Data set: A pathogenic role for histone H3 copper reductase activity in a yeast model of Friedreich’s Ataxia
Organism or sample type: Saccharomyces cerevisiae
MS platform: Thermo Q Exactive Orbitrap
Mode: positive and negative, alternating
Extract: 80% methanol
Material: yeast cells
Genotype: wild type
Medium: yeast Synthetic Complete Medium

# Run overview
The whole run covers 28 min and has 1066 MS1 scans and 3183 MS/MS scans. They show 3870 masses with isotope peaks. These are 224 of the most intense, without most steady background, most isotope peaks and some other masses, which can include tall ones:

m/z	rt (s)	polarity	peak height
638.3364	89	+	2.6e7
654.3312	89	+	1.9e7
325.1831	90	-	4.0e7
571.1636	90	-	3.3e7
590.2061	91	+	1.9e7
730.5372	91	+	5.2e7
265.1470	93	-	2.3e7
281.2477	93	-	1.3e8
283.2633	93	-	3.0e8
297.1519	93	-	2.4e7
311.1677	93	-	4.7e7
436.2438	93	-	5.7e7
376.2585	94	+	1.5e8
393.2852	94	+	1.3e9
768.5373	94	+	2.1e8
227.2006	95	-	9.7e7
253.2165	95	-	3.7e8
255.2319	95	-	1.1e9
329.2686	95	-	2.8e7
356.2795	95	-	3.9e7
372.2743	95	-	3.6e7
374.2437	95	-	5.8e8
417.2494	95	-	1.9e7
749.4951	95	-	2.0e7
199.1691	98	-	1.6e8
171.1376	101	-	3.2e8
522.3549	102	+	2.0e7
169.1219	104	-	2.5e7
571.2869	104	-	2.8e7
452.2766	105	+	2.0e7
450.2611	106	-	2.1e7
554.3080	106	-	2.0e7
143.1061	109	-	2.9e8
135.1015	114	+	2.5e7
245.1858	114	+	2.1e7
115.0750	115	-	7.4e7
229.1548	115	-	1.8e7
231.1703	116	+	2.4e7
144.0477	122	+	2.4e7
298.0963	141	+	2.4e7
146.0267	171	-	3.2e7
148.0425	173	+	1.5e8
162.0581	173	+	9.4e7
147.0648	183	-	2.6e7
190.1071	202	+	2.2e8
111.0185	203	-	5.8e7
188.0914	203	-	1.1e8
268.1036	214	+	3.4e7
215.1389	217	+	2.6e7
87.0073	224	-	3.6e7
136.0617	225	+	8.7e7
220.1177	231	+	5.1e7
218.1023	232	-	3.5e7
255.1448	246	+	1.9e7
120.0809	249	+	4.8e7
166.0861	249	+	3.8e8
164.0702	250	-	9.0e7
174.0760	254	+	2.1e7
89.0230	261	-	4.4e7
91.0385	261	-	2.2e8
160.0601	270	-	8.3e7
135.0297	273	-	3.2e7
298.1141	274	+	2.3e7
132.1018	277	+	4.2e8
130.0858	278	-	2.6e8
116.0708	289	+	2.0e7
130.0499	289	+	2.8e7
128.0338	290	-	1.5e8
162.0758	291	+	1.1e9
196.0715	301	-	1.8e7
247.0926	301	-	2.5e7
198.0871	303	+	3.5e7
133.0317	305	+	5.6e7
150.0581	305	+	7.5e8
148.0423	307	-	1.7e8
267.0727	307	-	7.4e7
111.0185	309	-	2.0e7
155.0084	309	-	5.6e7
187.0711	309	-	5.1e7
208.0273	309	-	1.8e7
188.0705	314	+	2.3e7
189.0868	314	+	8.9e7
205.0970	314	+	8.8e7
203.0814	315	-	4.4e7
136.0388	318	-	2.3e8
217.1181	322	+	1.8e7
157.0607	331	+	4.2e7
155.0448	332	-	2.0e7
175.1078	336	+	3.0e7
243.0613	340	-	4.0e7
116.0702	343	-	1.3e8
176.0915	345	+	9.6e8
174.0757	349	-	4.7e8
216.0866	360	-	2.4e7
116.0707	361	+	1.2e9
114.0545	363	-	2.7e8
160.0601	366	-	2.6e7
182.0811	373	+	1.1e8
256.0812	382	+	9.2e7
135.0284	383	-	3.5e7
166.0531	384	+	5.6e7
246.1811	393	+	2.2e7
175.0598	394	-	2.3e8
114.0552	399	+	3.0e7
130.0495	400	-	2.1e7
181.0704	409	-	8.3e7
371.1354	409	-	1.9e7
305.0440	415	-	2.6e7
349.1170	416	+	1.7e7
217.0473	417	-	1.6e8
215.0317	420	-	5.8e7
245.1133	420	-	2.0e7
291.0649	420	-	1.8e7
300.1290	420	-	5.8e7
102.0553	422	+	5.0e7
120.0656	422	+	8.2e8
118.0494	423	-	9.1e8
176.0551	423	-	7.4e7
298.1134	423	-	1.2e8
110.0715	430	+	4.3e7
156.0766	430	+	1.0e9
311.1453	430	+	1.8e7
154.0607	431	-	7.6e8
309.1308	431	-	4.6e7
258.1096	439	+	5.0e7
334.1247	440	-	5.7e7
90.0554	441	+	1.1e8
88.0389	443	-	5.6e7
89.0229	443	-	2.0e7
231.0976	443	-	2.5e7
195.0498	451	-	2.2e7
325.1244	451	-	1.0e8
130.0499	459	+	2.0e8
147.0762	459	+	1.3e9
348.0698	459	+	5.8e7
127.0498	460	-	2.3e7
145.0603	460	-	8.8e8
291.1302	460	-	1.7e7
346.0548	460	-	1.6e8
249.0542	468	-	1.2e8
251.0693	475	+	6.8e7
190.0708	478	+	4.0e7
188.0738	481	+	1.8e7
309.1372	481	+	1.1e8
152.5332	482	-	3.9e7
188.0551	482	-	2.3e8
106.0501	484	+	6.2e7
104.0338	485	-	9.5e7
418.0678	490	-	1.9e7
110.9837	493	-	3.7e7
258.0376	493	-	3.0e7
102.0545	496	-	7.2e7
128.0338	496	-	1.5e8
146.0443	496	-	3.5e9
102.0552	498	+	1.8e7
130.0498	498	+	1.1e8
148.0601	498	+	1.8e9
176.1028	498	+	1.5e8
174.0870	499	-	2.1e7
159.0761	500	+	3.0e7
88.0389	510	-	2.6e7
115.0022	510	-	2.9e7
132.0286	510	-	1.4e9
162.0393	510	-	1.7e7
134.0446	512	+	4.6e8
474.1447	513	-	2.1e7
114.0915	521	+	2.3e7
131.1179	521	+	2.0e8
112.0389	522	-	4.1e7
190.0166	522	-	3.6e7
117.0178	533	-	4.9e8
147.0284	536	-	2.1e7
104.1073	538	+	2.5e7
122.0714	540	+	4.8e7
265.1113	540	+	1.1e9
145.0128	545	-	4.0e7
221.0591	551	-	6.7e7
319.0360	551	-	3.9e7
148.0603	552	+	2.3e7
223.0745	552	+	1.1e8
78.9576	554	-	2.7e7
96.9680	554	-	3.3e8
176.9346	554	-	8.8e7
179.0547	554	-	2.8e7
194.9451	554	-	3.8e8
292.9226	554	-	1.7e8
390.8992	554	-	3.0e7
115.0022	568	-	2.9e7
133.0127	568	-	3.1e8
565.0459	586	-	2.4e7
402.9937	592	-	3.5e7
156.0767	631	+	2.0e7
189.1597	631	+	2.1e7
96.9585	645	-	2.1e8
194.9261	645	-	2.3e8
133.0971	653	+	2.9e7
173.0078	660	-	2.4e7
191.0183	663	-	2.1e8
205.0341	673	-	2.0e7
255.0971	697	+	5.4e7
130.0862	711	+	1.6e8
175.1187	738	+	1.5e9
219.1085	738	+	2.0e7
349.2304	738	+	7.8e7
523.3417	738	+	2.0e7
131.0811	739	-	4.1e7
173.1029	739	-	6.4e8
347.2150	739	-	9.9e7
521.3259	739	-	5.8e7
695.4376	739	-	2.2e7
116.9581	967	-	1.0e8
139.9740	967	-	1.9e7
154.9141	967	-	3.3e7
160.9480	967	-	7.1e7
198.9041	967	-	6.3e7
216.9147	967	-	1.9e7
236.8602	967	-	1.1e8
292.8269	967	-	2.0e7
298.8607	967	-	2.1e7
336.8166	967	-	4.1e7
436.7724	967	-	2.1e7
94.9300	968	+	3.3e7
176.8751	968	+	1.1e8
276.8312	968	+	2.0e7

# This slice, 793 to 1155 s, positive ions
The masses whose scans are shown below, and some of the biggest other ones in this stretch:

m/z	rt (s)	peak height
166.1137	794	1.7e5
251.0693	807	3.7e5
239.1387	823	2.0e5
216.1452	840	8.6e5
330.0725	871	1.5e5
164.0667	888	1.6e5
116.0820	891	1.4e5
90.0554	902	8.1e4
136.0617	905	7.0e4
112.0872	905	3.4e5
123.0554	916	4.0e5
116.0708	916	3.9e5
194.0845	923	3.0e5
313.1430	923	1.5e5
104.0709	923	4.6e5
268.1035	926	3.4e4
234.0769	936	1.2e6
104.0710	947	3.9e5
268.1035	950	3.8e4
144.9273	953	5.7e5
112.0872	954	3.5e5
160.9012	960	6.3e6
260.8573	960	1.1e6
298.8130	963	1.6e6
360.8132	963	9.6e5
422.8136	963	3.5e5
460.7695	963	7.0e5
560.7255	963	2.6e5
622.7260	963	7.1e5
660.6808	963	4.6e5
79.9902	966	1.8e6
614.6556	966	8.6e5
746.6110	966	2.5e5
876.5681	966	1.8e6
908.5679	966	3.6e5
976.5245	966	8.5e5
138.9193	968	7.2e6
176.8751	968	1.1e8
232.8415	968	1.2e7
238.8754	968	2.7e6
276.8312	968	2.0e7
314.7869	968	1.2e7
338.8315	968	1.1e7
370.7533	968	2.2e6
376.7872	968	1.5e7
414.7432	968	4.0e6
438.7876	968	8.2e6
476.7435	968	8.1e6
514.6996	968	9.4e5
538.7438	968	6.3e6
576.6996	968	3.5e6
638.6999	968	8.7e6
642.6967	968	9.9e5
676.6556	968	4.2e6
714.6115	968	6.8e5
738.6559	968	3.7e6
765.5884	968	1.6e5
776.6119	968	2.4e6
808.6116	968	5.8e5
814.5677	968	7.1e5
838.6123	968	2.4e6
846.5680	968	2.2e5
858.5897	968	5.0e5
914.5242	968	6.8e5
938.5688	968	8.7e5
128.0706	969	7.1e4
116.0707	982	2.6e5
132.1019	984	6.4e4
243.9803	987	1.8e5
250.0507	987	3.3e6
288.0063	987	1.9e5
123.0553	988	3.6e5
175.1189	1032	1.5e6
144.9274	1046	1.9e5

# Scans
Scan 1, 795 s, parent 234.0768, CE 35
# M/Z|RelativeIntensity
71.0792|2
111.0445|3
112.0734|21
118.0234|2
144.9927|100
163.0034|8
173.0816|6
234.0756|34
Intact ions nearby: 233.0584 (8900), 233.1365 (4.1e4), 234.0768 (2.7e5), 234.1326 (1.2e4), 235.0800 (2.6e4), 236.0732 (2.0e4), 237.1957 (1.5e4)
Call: Likely formula C7H17NO4S ([M+Na]+, ion C7H17NNaO4S+). Class: Organic sulfonic acids and derivatives.
Assigned peaks: 112.0734 C4H11NNaO+ (loss of C3H6O3S) | 144.9927 C3H6NaO3S+ (loss of C4H11NO) | 163.0034 C3H8NaO4S+ (loss of C4H9N) | 234.0756 precursor
Structure candidates for C7H17NO4S [M+Na]+, most likely first: C[N+](C)(CCO)CCCS(=O)(=O)[O-]: 32% | not listed: 68%

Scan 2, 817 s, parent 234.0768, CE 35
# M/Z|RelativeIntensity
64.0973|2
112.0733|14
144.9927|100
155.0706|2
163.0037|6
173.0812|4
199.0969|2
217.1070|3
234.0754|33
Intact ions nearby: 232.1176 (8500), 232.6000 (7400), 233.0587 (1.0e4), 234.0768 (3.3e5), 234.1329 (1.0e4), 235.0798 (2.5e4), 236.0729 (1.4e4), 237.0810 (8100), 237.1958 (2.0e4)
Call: Likely formula C7H17NO4S ([M+Na]+, ion C7H17NNaO4S+).
Assigned peaks: 112.0733 C4H11NNaO+ (loss of C3H6O3S) | 144.9927 C3H6NaO3S+ (loss of C4H11NO) | 163.0037 C3H8NaO4S+ (loss of C4H9N) | 234.0754 precursor
Structure candidates for C7H17NO4S [M+Na]+, most likely first: C[N+](C)(CCO)CCCS(=O)(=O)[O-]: 32% | not listed: 68%

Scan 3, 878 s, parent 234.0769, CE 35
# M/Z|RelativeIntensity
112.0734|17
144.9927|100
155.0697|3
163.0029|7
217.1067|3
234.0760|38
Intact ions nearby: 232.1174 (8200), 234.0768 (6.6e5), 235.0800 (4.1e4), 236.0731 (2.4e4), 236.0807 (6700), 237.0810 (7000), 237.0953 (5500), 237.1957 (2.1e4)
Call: Likely formula C7H17NO4S ([M+Na]+, ion C7H17NNaO4S+). Class: Organic sulfonic acids and derivatives.
Assigned peaks: 112.0734 C4H11NNaO+ (loss of C3H6O3S) | 144.9927 C3H6NaO3S+ (loss of C4H11NO) | 163.0029 C3H8NaO4S+ (loss of C4H9N) | 234.0760 precursor
Structure candidates for C7H17NO4S [M+Na]+, most likely first: C[N+](C)(CCO)CCCS(=O)(=O)[O-]: 32% | not listed: 68%

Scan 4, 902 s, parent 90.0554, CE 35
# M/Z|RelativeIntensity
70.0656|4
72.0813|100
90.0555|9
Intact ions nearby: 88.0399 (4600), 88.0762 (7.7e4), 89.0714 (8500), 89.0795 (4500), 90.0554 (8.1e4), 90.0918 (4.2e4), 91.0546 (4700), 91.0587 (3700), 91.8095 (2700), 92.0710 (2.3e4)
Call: The ion is C3H8NO2+. Some main peaks are unassigned, so the spectrum may be mixed.

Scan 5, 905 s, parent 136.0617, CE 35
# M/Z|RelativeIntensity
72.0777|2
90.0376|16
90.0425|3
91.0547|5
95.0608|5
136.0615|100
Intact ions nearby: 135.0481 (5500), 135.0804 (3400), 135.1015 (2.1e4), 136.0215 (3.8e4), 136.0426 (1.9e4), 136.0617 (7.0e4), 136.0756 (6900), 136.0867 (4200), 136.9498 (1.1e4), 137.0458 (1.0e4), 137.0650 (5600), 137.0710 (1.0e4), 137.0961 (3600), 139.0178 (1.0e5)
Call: Tentative composition C5H6N5+. The spectrum may be mixed.

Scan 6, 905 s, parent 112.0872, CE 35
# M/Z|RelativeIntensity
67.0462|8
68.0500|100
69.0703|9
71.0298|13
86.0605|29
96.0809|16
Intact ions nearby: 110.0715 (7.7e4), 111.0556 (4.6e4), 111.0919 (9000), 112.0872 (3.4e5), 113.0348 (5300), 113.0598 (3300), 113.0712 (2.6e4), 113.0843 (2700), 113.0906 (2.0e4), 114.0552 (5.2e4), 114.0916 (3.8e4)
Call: Likely formula C5H9N3 ([M+H]+, ion C5H10N3+).
Assigned peaks: 68.0500 C4H6N+ (loss of CH4N2)
Structure candidates for C5H9N3 [M+H]+, most likely first: Histamine, NCCc1c[nH]cn1: 24% | not listed: 76%

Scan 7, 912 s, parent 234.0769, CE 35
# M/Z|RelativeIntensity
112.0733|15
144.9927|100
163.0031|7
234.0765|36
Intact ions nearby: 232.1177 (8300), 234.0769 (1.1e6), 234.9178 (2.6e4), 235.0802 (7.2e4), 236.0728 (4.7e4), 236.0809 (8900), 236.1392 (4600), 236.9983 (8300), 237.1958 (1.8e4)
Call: Likely formula C7H17NO4S ([M+Na]+, ion C7H17NNaO4S+).
Assigned peaks: 112.0733 C4H11NNaO+ (loss of C3H6O3S) | 144.9927 C3H6NaO3S+ (loss of C4H11NO) | 163.0031 C3H8NaO4S+ (loss of C4H9N) | 234.0765 precursor
Structure candidates for C7H17NO4S [M+Na]+, most likely first: C[N+](C)(CCO)CCCS(=O)(=O)[O-]: 32% | not listed: 68%

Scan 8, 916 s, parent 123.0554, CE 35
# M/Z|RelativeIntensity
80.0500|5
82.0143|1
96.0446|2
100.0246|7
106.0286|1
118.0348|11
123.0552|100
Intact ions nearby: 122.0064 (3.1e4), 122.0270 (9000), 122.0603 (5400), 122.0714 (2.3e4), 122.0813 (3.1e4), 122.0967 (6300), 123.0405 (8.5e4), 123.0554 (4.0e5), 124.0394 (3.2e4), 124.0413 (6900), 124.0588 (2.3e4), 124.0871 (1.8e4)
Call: Tentative composition C6H7N2O+.

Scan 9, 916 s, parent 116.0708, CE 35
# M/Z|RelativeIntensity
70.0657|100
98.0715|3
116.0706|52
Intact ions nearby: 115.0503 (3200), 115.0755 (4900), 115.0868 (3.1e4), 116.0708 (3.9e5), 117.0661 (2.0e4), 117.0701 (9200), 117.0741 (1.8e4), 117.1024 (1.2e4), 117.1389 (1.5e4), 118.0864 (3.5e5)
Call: [M+H]+ of C5H9NO2; best candidate, uncertain: Proline, O=C(O)C1CCCN1. Class: Carboxylic acids and derivatives.
Assigned peaks: 70.0657 C4H8N+ (loss of CH2O2) | 116.0706 precursor
Structure candidates for C5H9NO2 [M+H]+, most likely first: Proline, O=C(O)C1CCCN1: 64% | not listed: 36%

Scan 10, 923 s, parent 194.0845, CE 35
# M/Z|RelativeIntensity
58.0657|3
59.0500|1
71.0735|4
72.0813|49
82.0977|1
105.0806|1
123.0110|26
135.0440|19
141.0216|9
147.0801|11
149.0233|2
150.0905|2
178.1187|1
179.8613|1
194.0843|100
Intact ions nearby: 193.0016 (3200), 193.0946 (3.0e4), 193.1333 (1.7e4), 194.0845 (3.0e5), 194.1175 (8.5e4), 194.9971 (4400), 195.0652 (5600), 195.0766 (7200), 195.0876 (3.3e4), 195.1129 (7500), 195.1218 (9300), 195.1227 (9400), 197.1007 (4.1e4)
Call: Tentatively 3-[2-hydroxypropyl(methyl)amino]propane-1-sulfonic acid, CC(O)CN(C)CCCS(=O)(=O)O or a related isomer (C7H17NO4S, [M+H-H2O]+).
Assigned peaks: 58.0657 C3H8N+ (loss of C4H8O3S) | 72.0813 C4H10N+ (loss of C3H6O3S) | 123.0110 C3H7O3S+ (loss of C4H9N) | 194.0843 precursor
Structure candidates for C7H17NO4S [M+H-H2O]+, most likely first: 3-[2-hydroxypropyl(methyl)amino]propane-1-sulfonic acid, CC(O)CN(C)CCCS(=O)(=O)O: 27% | C[N+](C)(CCO)CCCS(=O)(=O)[O-]: 3% | not listed: 70%

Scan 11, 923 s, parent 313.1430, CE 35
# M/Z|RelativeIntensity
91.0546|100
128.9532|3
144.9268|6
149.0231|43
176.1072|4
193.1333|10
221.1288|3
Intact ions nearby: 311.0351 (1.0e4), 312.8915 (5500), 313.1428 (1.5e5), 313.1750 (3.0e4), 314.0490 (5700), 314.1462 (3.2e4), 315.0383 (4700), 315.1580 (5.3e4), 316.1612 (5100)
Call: Tentatively Benzyl butyl phthalate, CCCCOC(=O)c1ccccc1C(=O)OCc1ccccc1 or a related isomer (C19H20O4, [M+H]+). This spectrum alone may not be enough to confirm it.
Assigned peaks: 91.0546 C7H7+ | 149.0231 C8H5O3+ (loss of C11H16O)

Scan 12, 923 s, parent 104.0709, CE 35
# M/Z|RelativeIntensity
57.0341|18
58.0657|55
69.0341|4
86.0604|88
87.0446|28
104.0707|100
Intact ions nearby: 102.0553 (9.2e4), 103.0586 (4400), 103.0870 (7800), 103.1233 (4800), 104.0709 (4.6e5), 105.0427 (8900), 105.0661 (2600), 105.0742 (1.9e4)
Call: Tentatively 3-aminoisobutanoic acid, CC(CN)C(=O)O or a related isomer (C4H9NO2, [M+H]+).
Assigned peaks: 57.0341 C3H5O+ (loss of CH5NO) | 58.0657 C3H8N+ (loss of CH2O2) | 69.0341 C4H5O+ (loss of H2O + NH3) | 86.0604 C4H8NO+ (loss of H2O) | 87.0446 C4H7O2+ (loss of NH3) | 104.0707 precursor
Structure candidates for C4H9NO2 [M+H]+, most likely first: 3-aminoisobutanoic acid, CC(CN)C(=O)O: 24% | not listed: 76%

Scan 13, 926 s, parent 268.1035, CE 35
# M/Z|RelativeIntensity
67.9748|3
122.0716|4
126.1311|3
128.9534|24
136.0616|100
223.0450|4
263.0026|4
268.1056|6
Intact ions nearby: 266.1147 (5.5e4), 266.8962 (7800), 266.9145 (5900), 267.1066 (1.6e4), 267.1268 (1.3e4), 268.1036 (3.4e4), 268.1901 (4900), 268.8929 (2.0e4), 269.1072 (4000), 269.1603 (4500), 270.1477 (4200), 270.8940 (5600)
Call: Tentatively Adenosine, Nc1ncnc2c1ncn2C1OC(CO)C(O)C1O or a related isomer (C10H13N5O4, [M+H]+).
Assigned peaks: 122.0716 C6H8N3+ (loss of C4H6N2O4) | 136.0616 C5H6N5+ (loss of C5H8O4) | 268.1056 precursor
Structure candidates for C10H13N5O4 [M+H]+, most likely first: Adenosine, Nc1ncnc2c1ncn2C1OC(CO)C(O)C1O: 32% | not listed: 68%

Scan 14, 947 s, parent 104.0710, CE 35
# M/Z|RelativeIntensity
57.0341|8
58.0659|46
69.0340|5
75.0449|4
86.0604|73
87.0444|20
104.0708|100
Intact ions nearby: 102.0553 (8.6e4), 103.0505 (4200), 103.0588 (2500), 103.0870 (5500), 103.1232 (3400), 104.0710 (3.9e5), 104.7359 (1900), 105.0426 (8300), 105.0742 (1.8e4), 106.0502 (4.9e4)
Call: Tentatively 3-aminoisobutanoic acid, CC(CN)C(=O)O or a related isomer (C4H9NO2, [M+H]+).
Assigned peaks: 57.0341 C3H5O+ (loss of CH5NO) | 58.0659 C3H8N+ (loss of CH2O2) | 69.0340 C4H5O+ (loss of H2O + NH3) | 75.0449 C3H7O2+ (loss of CH3N) | 86.0604 C4H8NO+ (loss of H2O) | 87.0444 C4H7O2+ (loss of NH3) | 104.0708 precursor
Structure candidates for C4H9NO2 [M+H]+, most likely first: 3-aminoisobutanoic acid, CC(CN)C(=O)O: 39% | not listed: 61%

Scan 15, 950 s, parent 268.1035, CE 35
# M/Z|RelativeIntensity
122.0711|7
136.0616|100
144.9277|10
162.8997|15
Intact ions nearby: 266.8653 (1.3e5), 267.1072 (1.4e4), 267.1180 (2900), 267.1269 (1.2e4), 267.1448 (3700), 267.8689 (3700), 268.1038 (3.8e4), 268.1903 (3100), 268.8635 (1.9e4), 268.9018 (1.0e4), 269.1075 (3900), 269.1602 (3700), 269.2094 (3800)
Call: Likely formula C10H13N5O4 ([M+H]+, ion C10H14N5O4+).
Assigned peaks: 122.0711 C6H8N3+ (loss of C4H6N2O4) | 136.0616 C5H6N5+ (loss of C5H8O4)
Structure candidates for C10H13N5O4 [M+H]+, most likely first: Adenosine, Nc1ncnc2c1ncn2C1OC(CO)C(O)C1O: 27% | not listed: 73%

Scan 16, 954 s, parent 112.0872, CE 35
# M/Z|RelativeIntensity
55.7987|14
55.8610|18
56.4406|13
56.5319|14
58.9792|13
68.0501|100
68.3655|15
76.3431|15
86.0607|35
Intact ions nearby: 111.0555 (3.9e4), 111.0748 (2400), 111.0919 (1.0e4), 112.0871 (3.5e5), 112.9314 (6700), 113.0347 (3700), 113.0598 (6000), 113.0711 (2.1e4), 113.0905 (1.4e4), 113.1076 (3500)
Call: Likely formula C5H9N3 ([M+H]+, ion C5H10N3+). Some main peaks are unassigned, so the spectrum may be mixed.

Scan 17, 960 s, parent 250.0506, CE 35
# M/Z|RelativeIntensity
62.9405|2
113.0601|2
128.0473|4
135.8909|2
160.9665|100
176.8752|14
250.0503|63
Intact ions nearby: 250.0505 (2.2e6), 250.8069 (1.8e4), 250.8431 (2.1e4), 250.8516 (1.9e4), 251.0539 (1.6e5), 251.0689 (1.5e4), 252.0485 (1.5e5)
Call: The ion is C7H17KNO4S+. Another ion of the same compound would help confirm this.
Assigned peaks: 160.9665 C3H6KO3S+ (loss of C4H11NO) | 250.0503 precursor

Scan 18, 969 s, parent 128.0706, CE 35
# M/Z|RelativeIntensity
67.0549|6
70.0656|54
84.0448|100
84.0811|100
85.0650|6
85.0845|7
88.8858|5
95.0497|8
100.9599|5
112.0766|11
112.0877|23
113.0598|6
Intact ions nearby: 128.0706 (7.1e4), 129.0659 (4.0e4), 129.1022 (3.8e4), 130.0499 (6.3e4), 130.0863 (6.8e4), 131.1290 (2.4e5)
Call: Tentative composition C6H10NO2+.
Assigned peaks: 67.0549 C5H7+ (loss of CH3NO2) | 70.0656 C4H8N+ (loss of C2H2O2) | 84.0448 C4H6NO+ (loss of C2H4O) | 84.0811 C5H10N+ (loss of CO2) | 85.0650 C5H9O+ (loss of HNCO)

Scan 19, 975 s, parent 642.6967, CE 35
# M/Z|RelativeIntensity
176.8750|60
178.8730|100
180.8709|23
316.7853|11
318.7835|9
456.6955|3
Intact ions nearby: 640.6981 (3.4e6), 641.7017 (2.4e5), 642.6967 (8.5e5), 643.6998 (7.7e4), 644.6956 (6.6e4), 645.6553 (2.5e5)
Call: Likely inorganic or metal-containing ion.

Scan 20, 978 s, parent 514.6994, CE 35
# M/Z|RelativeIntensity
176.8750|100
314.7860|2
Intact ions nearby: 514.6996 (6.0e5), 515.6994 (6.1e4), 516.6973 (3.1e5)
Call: Likely inorganic or metal-containing ion.

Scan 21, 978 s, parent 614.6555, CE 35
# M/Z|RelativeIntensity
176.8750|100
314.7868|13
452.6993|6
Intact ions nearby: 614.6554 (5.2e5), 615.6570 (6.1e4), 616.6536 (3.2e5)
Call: Likely inorganic or metal-containing ion.

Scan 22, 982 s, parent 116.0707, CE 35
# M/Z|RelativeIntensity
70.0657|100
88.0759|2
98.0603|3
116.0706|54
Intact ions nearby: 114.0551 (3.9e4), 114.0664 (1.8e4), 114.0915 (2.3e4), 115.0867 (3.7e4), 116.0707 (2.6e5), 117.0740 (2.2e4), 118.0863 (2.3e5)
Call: Tentatively Proline, O=C(O)C1CCCN1 or a related isomer (C5H9NO2, [M+H]+). Class: Carboxylic acids and derivatives.
Assigned peaks: 70.0657 C4H8N+ (loss of CH2O2) | 116.0706 precursor
Structure candidates for C5H9NO2 [M+H]+, most likely first: Proline, O=C(O)C1CCCN1: 46% | not listed: 54%

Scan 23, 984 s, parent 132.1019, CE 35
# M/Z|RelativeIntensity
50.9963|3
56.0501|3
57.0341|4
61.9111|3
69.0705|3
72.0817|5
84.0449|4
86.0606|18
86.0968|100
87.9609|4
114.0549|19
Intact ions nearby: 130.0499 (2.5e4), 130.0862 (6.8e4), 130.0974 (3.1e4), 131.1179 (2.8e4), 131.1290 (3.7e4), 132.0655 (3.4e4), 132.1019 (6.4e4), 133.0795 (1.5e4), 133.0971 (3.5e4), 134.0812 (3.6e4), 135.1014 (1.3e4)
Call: Likely Leucine, CC(C)CC(N)C(=O)O or a close isomer (C6H13NO2, [M+H]+).
Assigned peaks: 72.0817 C4H10N+ (loss of C2H4O2) | 84.0449 C4H6NO+ | 86.0606 C4H8NO+ (loss of C2H6O) | 86.0968 C5H12N+ (loss of CH2O2)

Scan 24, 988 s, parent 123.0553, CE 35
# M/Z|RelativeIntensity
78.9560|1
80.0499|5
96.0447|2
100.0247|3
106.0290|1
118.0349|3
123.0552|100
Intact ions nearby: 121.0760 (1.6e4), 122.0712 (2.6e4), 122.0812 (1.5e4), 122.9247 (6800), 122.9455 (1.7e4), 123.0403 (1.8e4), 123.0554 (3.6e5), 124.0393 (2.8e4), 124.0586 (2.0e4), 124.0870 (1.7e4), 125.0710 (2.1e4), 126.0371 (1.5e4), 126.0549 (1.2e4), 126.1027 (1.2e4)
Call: Tentatively Nicotinamide, NC(=O)c1cccnc1 or a related isomer (C6H6N2O, [M+H]+).
Assigned peaks: 80.0499 C5H6N+ (loss of HNCO) | 96.0447 C5H6NO+ (loss of HCN) | 106.0290 C6H4NO+ (loss of NH3) | 123.0552 precursor
Structure candidates for C6H6N2O [M+H]+, most likely first: Nicotinamide, NC(=O)c1cccnc1: 45% | Isonicotinamide, NC(=O)c1ccncc1: 4% | not listed: 51%

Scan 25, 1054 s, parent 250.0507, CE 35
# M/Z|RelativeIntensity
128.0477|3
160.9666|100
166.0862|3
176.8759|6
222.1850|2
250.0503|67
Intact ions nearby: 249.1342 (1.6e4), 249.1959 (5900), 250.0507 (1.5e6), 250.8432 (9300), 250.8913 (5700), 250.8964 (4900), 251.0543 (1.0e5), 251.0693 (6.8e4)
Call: The ion is C7H17KNO4S+. Another ion of the same compound would help confirm this.
Assigned peaks: 160.9666 C3H6KO3S+ (loss of C4H11NO) | 250.0503 precursor

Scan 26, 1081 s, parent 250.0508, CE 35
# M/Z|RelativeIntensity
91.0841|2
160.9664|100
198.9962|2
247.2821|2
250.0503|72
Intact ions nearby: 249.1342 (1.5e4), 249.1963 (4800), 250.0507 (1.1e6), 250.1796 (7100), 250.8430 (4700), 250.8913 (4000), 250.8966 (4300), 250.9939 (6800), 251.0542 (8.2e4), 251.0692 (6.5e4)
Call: The ion is C7H17KNO4S+. Another ion of the same compound would help confirm this.
Assigned peaks: 160.9664 C3H6KO3S+ (loss of C4H11NO) | 250.0503 precursor

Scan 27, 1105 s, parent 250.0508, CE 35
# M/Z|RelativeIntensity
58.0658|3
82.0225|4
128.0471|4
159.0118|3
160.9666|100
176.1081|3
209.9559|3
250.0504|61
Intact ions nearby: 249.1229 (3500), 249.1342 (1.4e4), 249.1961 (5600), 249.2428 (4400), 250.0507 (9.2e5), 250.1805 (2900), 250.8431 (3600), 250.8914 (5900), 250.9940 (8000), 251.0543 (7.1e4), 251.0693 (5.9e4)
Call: The ion is C7H17KNO4S+. Another ion of the same compound would help confirm this.
Assigned peaks: 128.0471 C4H11KNO+ (loss of C3H6O3S) | 160.9666 C3H6KO3S+ (loss of C4H11NO) | 250.0504 precursor

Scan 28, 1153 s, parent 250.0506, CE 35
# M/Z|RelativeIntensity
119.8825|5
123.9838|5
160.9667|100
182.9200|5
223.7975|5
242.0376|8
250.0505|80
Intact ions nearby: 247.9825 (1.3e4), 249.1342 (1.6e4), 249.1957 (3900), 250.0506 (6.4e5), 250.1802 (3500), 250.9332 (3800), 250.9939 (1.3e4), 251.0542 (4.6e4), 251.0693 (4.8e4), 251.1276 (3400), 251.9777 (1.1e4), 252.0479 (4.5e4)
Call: The ion is C7H17KNO4S+. Another ion of the same compound would help confirm this.
Assigned peaks: 160.9667 C3H6KO3S+ (loss of C4H11NO) | 250.0505 precursor

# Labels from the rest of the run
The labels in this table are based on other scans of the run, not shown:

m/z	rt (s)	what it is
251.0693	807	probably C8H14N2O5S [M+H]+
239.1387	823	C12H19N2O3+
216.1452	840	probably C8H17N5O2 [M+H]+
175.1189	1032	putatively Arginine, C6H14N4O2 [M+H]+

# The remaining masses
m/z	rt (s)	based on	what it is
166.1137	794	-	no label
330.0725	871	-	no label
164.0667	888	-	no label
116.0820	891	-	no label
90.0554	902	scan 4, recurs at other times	probably C3H8NO2+ (the spectrum may be mixed) (perhaps background, or a peak's tail)
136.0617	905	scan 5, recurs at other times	tentatively C5H6N5+ (the spectrum may be mixed) (perhaps background, or a peak's tail)
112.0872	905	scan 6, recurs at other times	probably C5H9N3 [M+H]+ (perhaps background, or a peak's tail)
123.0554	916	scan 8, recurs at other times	tentatively C6H7N2O+ (perhaps background, or a peak's tail)
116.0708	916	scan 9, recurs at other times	tentatively Proline, C5H9NO2 [M+H]+ (perhaps background, or a peak's tail)
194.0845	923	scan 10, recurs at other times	tentatively 3-[2-hydroxypropyl(methyl)amino]propane-1-sulfonic acid or an isomer, C7H17NO4S [M+H-H2O]+, usually a lab contaminant (perhaps background, or a peak's tail)
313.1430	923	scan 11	tentatively Benzyl butyl phthalate or an isomer, C19H20O4 [M+H]+, usually a lab contaminant
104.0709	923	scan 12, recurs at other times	tentatively 3-aminoisobutanoic acid or an isomer, C4H9NO2 [M+H]+ (perhaps background, or a peak's tail)
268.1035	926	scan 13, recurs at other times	tentatively Adenosine or an isomer, C10H13N5O4 [M+H]+ (perhaps background, or a peak's tail)
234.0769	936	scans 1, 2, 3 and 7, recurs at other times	probably C7H17NO4S [M+Na]+ (perhaps background, or a peak's tail)
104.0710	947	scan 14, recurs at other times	tentatively 3-aminoisobutanoic acid or an isomer, C4H9NO2 [M+H]+ (perhaps background, or a peak's tail)
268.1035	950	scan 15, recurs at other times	probably C10H13N5O4 [M+H]+ (perhaps background, or a peak's tail)
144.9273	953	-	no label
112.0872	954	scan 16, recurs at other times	probably C5H9N3 [M+H]+ (the spectrum may be mixed) (perhaps background, or a peak's tail)
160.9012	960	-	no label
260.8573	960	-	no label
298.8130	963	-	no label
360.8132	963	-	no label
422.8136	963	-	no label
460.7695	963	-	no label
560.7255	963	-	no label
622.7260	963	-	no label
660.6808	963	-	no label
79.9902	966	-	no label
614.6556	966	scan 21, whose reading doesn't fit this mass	no label
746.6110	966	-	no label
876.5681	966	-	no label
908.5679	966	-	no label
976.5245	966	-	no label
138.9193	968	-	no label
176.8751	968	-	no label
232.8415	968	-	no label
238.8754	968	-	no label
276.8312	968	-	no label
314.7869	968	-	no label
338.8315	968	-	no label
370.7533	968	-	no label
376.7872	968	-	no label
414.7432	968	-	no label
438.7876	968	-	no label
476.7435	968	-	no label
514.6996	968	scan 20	probably an inorganic or metal-containing ion
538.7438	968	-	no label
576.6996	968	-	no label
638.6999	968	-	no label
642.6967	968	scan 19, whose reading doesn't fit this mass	no label
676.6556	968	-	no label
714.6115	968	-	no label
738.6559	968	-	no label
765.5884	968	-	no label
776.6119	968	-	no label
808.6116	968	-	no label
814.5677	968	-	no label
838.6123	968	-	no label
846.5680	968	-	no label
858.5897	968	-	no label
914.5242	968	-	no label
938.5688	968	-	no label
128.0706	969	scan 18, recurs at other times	tentatively C6H10NO2+ (perhaps background, or a peak's tail)
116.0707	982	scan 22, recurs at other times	tentatively Proline or an isomer, C5H9NO2 [M+H]+ (perhaps background, or a peak's tail)
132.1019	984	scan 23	likely Leucine or an isomer, C6H13NO2 [M+H]+
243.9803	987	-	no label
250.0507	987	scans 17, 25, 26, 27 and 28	probably C7H17KNO4S+
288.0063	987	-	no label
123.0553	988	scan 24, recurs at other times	tentatively Nicotinamide or an isomer, C6H6N2O [M+H]+ (perhaps background, or a peak's tail)
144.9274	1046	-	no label